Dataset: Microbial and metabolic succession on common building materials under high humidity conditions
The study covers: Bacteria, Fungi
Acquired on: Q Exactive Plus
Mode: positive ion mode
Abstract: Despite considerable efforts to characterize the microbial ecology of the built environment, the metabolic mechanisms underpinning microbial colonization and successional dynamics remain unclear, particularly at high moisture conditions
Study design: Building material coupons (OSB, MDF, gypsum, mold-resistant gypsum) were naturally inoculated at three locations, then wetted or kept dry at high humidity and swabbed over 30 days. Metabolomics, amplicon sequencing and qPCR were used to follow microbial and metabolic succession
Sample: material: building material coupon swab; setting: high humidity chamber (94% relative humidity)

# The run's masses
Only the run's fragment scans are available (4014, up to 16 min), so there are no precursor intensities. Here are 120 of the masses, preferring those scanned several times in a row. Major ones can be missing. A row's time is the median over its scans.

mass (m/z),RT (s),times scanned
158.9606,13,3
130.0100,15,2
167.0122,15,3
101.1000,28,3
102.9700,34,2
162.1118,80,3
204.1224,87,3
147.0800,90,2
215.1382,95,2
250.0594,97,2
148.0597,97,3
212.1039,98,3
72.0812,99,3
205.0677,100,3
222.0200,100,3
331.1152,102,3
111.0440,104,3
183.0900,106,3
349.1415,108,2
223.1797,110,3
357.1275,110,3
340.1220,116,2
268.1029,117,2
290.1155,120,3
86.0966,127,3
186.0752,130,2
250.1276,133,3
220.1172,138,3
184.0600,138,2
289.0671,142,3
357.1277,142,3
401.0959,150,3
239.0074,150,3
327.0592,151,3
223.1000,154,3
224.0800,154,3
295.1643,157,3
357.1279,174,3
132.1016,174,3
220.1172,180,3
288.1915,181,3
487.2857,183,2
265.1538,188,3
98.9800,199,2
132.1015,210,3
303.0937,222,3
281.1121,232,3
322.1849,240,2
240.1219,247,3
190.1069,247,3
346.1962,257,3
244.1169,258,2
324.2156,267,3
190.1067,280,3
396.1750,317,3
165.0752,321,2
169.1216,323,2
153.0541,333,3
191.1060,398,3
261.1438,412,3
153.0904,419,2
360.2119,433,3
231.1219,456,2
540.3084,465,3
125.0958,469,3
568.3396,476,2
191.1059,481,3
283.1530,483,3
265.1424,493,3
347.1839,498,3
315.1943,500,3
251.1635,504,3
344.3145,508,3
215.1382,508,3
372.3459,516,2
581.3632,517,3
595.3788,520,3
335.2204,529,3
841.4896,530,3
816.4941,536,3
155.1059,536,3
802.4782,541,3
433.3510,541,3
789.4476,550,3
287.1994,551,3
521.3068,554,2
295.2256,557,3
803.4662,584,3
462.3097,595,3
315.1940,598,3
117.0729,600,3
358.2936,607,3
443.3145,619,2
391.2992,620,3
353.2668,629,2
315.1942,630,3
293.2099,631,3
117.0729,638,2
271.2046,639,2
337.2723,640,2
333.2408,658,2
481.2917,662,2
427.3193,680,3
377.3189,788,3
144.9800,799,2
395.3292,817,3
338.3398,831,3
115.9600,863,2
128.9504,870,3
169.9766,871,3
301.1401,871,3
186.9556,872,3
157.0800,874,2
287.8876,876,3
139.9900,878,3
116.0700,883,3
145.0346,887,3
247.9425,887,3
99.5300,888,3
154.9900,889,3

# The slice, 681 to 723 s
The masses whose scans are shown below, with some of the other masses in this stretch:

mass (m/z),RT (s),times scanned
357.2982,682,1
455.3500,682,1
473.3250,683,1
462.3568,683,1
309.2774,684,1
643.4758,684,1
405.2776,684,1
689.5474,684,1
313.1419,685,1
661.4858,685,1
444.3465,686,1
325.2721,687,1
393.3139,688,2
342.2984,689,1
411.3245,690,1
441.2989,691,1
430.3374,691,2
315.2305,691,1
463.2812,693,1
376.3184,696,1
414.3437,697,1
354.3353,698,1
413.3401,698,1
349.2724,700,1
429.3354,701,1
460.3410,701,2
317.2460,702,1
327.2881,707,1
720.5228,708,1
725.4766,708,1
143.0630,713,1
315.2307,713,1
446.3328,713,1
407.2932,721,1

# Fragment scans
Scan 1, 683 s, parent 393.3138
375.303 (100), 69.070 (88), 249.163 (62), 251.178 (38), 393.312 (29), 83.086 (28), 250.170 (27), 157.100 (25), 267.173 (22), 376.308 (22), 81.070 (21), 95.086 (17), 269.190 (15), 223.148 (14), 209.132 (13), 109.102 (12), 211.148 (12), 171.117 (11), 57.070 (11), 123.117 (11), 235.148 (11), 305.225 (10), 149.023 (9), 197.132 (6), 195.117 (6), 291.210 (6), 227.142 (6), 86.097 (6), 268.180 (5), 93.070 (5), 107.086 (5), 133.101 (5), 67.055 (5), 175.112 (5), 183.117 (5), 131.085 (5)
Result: Ion formula C28H41O+; adduct and structure open.
Fragment ions: 57.070 = C4H9+; 67.055 = C5H7+; 69.070 = C5H9+; 81.070 = C6H9+; 83.086 = C6H11+; 93.070 = C7H9+; 95.086 = C7H11+; 107.086 = C8H11+; 109.102 = C8H13+; 123.117 = C9H15+; 131.085 = C10H11+; 133.101 = C10H13+; 157.100 = C12H13+; 171.117 = C13H15+; 175.112 = C12H15O+; 183.117 = C14H15+; 195.117 = C15H15+; 197.132 = C15H17+; 209.132 = C16H17+; 211.148 = C16H19+; 223.148 = C17H19+; 227.142 = C16H19O+; 235.148 = C18H19+; 249.163 = C19H21+; 267.173 = C19H23O+; 269.190 = C19H25O+; 291.210 = C22H27+; 305.225 = C23H29+ (loss of C5H12O); 375.303 = C28H39+ (loss of H2O); 393.312 = precursor

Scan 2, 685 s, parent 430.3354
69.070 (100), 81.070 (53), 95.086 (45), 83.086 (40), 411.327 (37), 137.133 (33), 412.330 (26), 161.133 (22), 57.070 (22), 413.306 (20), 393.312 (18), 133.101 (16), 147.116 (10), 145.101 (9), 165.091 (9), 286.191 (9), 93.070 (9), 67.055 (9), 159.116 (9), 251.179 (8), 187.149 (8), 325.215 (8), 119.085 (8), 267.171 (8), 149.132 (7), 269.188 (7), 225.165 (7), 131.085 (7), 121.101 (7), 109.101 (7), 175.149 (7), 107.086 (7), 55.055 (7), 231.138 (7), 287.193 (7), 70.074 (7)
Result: By mass alone: 161.133 C12H17+, 159.116 C12H15+, 149.132 C11H17+, 147.116 C11H15+, 145.101 C11H13+, 137.133 C10H17+, 133.101 C10H13+, 131.085 C10H11+, 121.101 C9H13+, 119.085 C9H11+, 109.101 C8H13+, 107.086 C8H11+, 95.086 C7H11+, 93.070 C7H9+, 83.086 C6H11+, 81.070 C6H9+, 69.070 C5H9+, 67.055 C5H7+, 57.070 C4H9+, 55.055 C4H7+.

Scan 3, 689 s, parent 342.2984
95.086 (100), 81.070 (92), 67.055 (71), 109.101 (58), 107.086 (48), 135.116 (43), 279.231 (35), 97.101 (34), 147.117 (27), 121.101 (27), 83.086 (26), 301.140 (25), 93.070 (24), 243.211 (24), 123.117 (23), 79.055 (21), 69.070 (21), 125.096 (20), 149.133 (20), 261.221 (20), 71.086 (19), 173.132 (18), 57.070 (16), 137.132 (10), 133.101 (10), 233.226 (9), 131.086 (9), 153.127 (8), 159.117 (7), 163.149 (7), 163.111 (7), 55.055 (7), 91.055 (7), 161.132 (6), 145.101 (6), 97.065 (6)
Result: Ion C20H40NO3+, likely [M+NH4]+ of C20H36O3; structure open.
Fragment ions: 55.055 = C4H7+; 57.070 = C4H9+; 67.055 = C5H7+; 69.070 = C5H9+; 71.086 = C5H11+; 79.055 = C6H7+; 81.070 = C6H9+; 83.086 = C6H11+; 91.055 = C7H7+; 93.070 = C7H9+; 95.086 = C7H11+; 97.065 = C6H9O+; 97.101 = C7H13+; 107.086 = C8H11+; 109.101 = C8H13+; 121.101 = C9H13+; 123.117 = C9H15+; 125.096 = C8H13O+; 131.086 = C10H11+; 133.101 = C10H13+; 135.116 = C10H15+; 137.132 = C10H17+; 145.101 = C11H13+; 147.117 = C11H15+; 149.133 = C11H17+; 153.127 = C10H17O+; 159.117 = C12H15+; 161.132 = C12H17+; 163.111 = C11H15O+; 163.149 = C12H19+; 173.132 = C13H17+; 233.226 = C17H29+; 243.211 = C18H27+; 261.221 = C18H29O+; 279.231 = C18H31O2+

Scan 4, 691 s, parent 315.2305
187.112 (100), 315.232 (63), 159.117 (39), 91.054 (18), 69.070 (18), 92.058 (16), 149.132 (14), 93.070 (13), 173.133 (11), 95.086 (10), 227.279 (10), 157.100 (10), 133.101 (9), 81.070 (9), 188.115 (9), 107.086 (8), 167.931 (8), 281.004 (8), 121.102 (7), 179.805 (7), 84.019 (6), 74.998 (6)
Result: Ion formula C21H31O2+; adduct and structure open.
Fragment ions: 69.070 = C5H9+; 81.070 = C6H9+; 91.054 = C7H7+; 93.070 = C7H9+; 95.086 = C7H11+; 107.086 = C8H11+; 121.102 = C9H13+; 133.101 = C10H13+; 149.132 = C11H17+; 157.100 = C12H13+; 159.117 = C12H15+; 173.133 = C13H17+; 187.112 = C13H15O+; 315.232 = precursor
Structure candidates for C21H30O2 [M+H]+, most likely first: 0.29 Methyl dehydroabietate, COC(=O)C1(C)CCCC2(C)c3ccc(C(C)C)cc3CCC12; 0.06 Cc1cc2c(cc1C(C)C)CCC1C(C)(C(=O)O)CCCC21C; 0.03 COC(=O)C=C(C)C=CC=C(C)C=CC1=C(C)CCCC1(C)C; 0.62 none of these

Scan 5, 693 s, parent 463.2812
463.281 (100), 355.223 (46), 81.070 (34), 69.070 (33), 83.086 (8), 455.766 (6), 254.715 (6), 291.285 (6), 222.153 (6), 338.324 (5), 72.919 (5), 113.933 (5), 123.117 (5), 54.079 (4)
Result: Best ion formula, uncertain: C28H40NaO4+. Another ion of the same compound would help confirm this.
Fragment ions: 69.070 = C5H9+; 81.070 = C6H9+; 83.086 = C6H11+; 123.117 = C9H15+; 355.223 = C21H32NaO3+; 463.281 = precursor

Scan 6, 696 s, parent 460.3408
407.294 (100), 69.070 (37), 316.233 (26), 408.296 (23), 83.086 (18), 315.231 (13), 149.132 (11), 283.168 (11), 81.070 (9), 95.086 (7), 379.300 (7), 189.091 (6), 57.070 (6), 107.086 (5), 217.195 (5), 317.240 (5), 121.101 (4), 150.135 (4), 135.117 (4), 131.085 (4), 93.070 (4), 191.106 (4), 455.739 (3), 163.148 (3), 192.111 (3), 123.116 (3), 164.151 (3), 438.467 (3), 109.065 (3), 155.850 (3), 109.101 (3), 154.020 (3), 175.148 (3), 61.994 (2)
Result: Ion C28H46NO4+, likely [M+NH4]+ of C28H42O4; structure open.
Fragment ions: 57.070 = C4H9+; 69.070 = C5H9+; 81.070 = C6H9+; 83.086 = C6H11+; 95.086 = C7H11+; 107.086 = C8H11+; 121.101 = C9H13+; 135.117 = C10H15+; 149.132 = C11H17+; 189.091 = C12H13O2+; 217.195 = C16H25+; 315.231 = C21H31O2+; 379.300 = C27H39O+; 407.294 = C28H39O2+ (loss of 2 H2O + NH3)

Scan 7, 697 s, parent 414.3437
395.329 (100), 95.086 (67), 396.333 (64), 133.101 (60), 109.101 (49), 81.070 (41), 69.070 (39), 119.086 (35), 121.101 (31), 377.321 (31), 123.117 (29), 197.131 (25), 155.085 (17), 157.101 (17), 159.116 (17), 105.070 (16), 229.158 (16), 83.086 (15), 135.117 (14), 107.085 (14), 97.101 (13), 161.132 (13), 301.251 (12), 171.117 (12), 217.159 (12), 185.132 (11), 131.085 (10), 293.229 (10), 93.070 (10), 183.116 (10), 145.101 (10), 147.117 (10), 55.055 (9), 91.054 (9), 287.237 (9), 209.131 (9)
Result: Best ion formula, uncertain: C28H45O2+. What was isolated is the M+1 isotope of that ion.

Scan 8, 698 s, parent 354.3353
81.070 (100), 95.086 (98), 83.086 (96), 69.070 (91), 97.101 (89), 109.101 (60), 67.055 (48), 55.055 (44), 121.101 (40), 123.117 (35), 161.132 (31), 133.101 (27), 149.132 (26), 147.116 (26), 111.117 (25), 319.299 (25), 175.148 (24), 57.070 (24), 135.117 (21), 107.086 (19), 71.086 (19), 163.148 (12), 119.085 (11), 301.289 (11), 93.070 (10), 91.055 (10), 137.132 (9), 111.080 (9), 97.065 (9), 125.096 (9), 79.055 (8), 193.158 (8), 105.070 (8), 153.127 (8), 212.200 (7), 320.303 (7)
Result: Ion formula C22H44NO2+; adduct and structure open.
Fragment ions: 55.055 = C4H7+; 57.070 = C4H9+; 67.055 = C5H7+; 69.070 = C5H9+; 71.086 = C5H11+; 79.055 = C6H7+; 81.070 = C6H9+; 83.086 = C6H11+; 91.055 = C7H7+; 93.070 = C7H9+; 95.086 = C7H11+; 97.065 = C6H9O+; 97.101 = C7H13+; 105.070 = C8H9+; 107.086 = C8H11+; 109.101 = C8H13+; 111.080 = C7H11O+; 111.117 = C8H15+; 119.085 = C9H11+; 121.101 = C9H13+; 123.117 = C9H15+; 125.096 = C8H13O+; 133.101 = C10H13+; 135.117 = C10H15+; 137.132 = C10H17+; 147.116 = C11H15+; 149.132 = C11H17+; 153.127 = C10H17O+; 161.132 = C12H17+; 163.148 = C12H19+; 175.148 = C13H19+; 193.158 = C13H21O+; 212.200 = C13H26NO+; 301.289 = C22H37+ (loss of 2 H2O + NH3); 319.299 = C22H39O+ (loss of H2O + NH3)

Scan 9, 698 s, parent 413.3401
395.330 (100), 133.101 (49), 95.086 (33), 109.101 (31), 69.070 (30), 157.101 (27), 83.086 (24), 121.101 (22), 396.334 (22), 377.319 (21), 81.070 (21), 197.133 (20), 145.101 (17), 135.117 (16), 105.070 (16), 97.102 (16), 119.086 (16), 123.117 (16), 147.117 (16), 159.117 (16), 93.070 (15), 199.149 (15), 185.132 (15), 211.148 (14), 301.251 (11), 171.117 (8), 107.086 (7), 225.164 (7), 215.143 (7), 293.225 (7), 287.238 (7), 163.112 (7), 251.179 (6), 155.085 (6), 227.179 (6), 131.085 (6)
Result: Ion formula C28H45O2+; adduct and structure open.
Fragment ions: 69.070 = C5H9+; 81.070 = C6H9+; 83.086 = C6H11+; 93.070 = C7H9+; 95.086 = C7H11+; 97.102 = C7H13+; 105.070 = C8H9+; 107.086 = C8H11+; 109.101 = C8H13+; 119.086 = C9H11+; 121.101 = C9H13+; 123.117 = C9H15+; 131.085 = C10H11+; 133.101 = C10H13+; 135.117 = C10H15+; 145.101 = C11H13+; 147.117 = C11H15+; 155.085 = C12H11+; 157.101 = C12H13+; 159.117 = C12H15+; 163.112 = C11H15O+; 171.117 = C13H15+; 185.132 = C14H17+; 197.133 = C15H17+; 199.149 = C15H19+; 211.148 = C16H19+; 215.143 = C15H19O+; 225.164 = C17H21+; 227.179 = C17H23+; 301.251 = C21H33O+; 377.319 = C28H41+ (loss of 2 H2O); 395.330 = C28H43O+ (loss of H2O)
Structure candidates for C28H44O2 [M+H]+, most likely first: 0.11 1alpha-hydroxyvitamin D2, C=C1C(=CC=C2CCCC3(C)C2CCC3C(C)C=CC(C)C(C)C)CC(O)CC1O; 0.05 3beta-hydroxyergosta-8,24(28)-dien-7-one, C=C(CCC(C)C1CCC2C3=C(CCC21C)C1(C)CCC(O)CC1CC3=O)C(C)C; 0.84 none of these

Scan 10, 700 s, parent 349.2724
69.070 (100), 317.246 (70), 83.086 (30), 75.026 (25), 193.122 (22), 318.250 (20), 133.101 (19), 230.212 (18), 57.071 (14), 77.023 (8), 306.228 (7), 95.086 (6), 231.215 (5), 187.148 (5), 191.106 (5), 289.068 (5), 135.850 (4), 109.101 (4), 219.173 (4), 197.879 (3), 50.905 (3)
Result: Ion formula C22H37O3+; adduct and structure open.
Fragment ions: 57.071 = C4H9+; 69.070 = C5H9+; 77.023 = C2H5O3+; 83.086 = C6H11+; 95.086 = C7H11+; 133.101 = C10H13+; 187.148 = C14H19+; 191.106 = C12H15O2+; 193.122 = C12H17O2+; 317.246 = C21H33O2+ (loss of CH4O)

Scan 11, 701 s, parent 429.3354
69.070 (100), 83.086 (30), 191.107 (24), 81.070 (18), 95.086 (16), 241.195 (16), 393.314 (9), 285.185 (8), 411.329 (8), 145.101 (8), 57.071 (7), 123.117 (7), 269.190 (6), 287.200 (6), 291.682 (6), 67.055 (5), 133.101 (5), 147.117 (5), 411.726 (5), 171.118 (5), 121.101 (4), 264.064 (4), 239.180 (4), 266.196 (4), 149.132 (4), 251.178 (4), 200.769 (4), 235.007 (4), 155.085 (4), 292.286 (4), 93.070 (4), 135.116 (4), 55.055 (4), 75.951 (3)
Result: Ion formula C28H45O3+; adduct and structure open. Likely class: Steroids and steroid derivatives.
Fragment ions: 57.071 = C4H9+; 67.055 = C5H7+; 69.070 = C5H9+; 81.070 = C6H9+; 83.086 = C6H11+; 95.086 = C7H11+; 121.101 = C9H13+; 123.117 = C9H15+; 133.101 = C10H13+; 145.101 = C11H13+; 147.117 = C11H15+; 149.132 = C11H17+; 191.107 = C12H15O2+; 239.180 = C18H23+; 241.195 = C18H25+; 269.190 = C19H25O+; 285.185 = C19H25O2+; 287.200 = C19H27O2+; 393.314 = C28H41O+ (loss of 2 H2O)

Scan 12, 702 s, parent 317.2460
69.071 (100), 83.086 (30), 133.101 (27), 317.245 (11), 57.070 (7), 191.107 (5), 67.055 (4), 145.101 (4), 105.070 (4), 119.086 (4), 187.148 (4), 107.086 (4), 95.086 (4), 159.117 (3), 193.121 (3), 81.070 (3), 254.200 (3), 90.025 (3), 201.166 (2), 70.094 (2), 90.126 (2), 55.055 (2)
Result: Ion C21H33O2+, likely [M+H]+ of C21H32O2; structure open.
Fragment ions: 57.070 = C4H9+; 67.055 = C5H7+; 69.071 = C5H9+; 83.086 = C6H11+; 105.070 = C8H9+; 133.101 = C10H13+; 145.101 = C11H13+; 191.107 = C12H15O2+; 317.245 = precursor

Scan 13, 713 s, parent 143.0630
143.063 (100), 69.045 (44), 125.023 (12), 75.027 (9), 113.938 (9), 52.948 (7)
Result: Ion C6H11N2S+, likely [M+H]+ of C6H10N2S; structure open.
Fragment ions: 69.045 = C3H5N2+ (loss of C3H6S); 75.027 = C3H7S+ (loss of C3H4N2); 143.063 = precursor
Structure candidates for C6H10N2S [M+H]+, most likely first: 0.29 3-imidazol-1-ylpropane-1-thiol, SCCCn1ccnc1; 0.04 1-imidazol-1-ylpropane-2-thiol, CC(S)Cn1ccnc1; 0.67 none of these

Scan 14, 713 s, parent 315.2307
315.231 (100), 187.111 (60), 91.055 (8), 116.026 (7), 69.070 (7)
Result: Ion C21H31O2+, likely [M+H]+ of C21H30O2; structure open.
Fragment ions: 69.070 = C5H9+; 91.055 = C7H7+; 187.111 = C13H15O+; 315.231 = precursor
Structure candidates for C21H30O2 [M+H]+, most likely first: 0.09 CCC12CCc3cc(O)ccc3C1CC(=O)CC2CCC(C)C; 0.06 COc1cc2c(cc1C1CC1)CC1CCCCCC2(C)C1CO; 0.05 COc1cc2c(cc1C)C1CCC3(C)C(OC)CCC3C1CC2; 0.03 COc1ccc(C#CC2(O)C(C)CCCC2(C)C)cc1C(C)C; 0.77 none of these

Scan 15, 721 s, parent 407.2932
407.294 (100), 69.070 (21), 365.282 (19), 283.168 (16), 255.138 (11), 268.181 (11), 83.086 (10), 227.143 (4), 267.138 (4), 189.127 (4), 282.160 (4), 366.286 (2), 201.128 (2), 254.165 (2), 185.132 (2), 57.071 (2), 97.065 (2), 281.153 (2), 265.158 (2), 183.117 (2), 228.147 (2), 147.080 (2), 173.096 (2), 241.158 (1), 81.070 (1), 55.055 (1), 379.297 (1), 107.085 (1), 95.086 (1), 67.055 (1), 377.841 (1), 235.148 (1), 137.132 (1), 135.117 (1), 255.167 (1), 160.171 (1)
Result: Best ion formula, uncertain: C28H39O2+.
Fragment ions: 55.055 = C4H7+; 57.071 = C4H9+; 67.055 = C5H7+; 69.070 = C5H9+; 81.070 = C6H9+; 83.086 = C6H11+; 95.086 = C7H11+; 97.065 = C6H9O+; 107.085 = C8H11+; 135.117 = C10H15+; 137.132 = C10H17+; 147.080 = C10H11O+; 173.096 = C12H13O+; 183.117 = C14H15+; 185.132 = C14H17+; 189.127 = C13H17O+; 201.128 = C14H17O+; 227.143 = C16H19O+; 235.148 = C18H19+; 241.158 = C17H21O+; 255.138 = C17H19O2+; 265.158 = C19H21O+; 267.138 = C18H19O2+; 268.181 = C19H24O+•; 281.153 = C19H21O2+; 282.160 = C19H22O2+•; 283.168 = C19H23O2+; 365.282 = C26H37O+ (loss of C2H2O); 379.297 = C27H39O+ (loss of CO); 407.294 = precursor

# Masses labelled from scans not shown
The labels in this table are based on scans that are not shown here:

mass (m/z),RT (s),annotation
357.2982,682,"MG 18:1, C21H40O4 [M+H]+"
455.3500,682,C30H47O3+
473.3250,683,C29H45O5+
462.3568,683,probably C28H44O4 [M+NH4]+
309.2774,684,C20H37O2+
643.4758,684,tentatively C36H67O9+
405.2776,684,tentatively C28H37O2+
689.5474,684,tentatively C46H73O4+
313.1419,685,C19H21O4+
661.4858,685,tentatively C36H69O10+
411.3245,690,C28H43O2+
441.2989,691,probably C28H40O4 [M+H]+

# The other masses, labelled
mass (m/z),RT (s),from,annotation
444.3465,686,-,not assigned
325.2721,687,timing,probably [M+H]+ of the molecule that gives 342.2984 (C20H36O3)
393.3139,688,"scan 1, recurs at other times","C28H41O+ (perhaps background, or a peak's tail)"
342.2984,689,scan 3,probably C20H36O3 [M+NH4]+
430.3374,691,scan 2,not assigned
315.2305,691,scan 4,C21H31O2+
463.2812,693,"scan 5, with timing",probably [M+Na]+ of the molecule that gives 441.2989 (C28H40O4)
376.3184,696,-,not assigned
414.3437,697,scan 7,perhaps an isotope peak of C28H45O2+
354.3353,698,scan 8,C22H44NO2+
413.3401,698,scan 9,C28H45O2+
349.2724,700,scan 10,C22H37O3+
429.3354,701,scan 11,C28H45O3+
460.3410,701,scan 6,probably C28H42O4 [M+NH4]+
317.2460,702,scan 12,probably C21H32O2 [M+H]+
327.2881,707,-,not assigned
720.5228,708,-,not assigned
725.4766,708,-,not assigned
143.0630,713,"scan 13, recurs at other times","probably C6H10N2S [M+H]+ (perhaps background, or a peak's tail)"
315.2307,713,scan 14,probably C21H30O2 [M+H]+
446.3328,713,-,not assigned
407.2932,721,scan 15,tentatively C28H39O2+

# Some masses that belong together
- At 689 s, 2 masses probably come from one molecule, C20H36O3: 342.2984 [M+NH4]+ and 325.2721 [M+H]+.
- At 691 s, 2 masses probably come from one molecule, C28H40O4: 441.2989 [M+H]+ and 463.2812 [M+Na]+.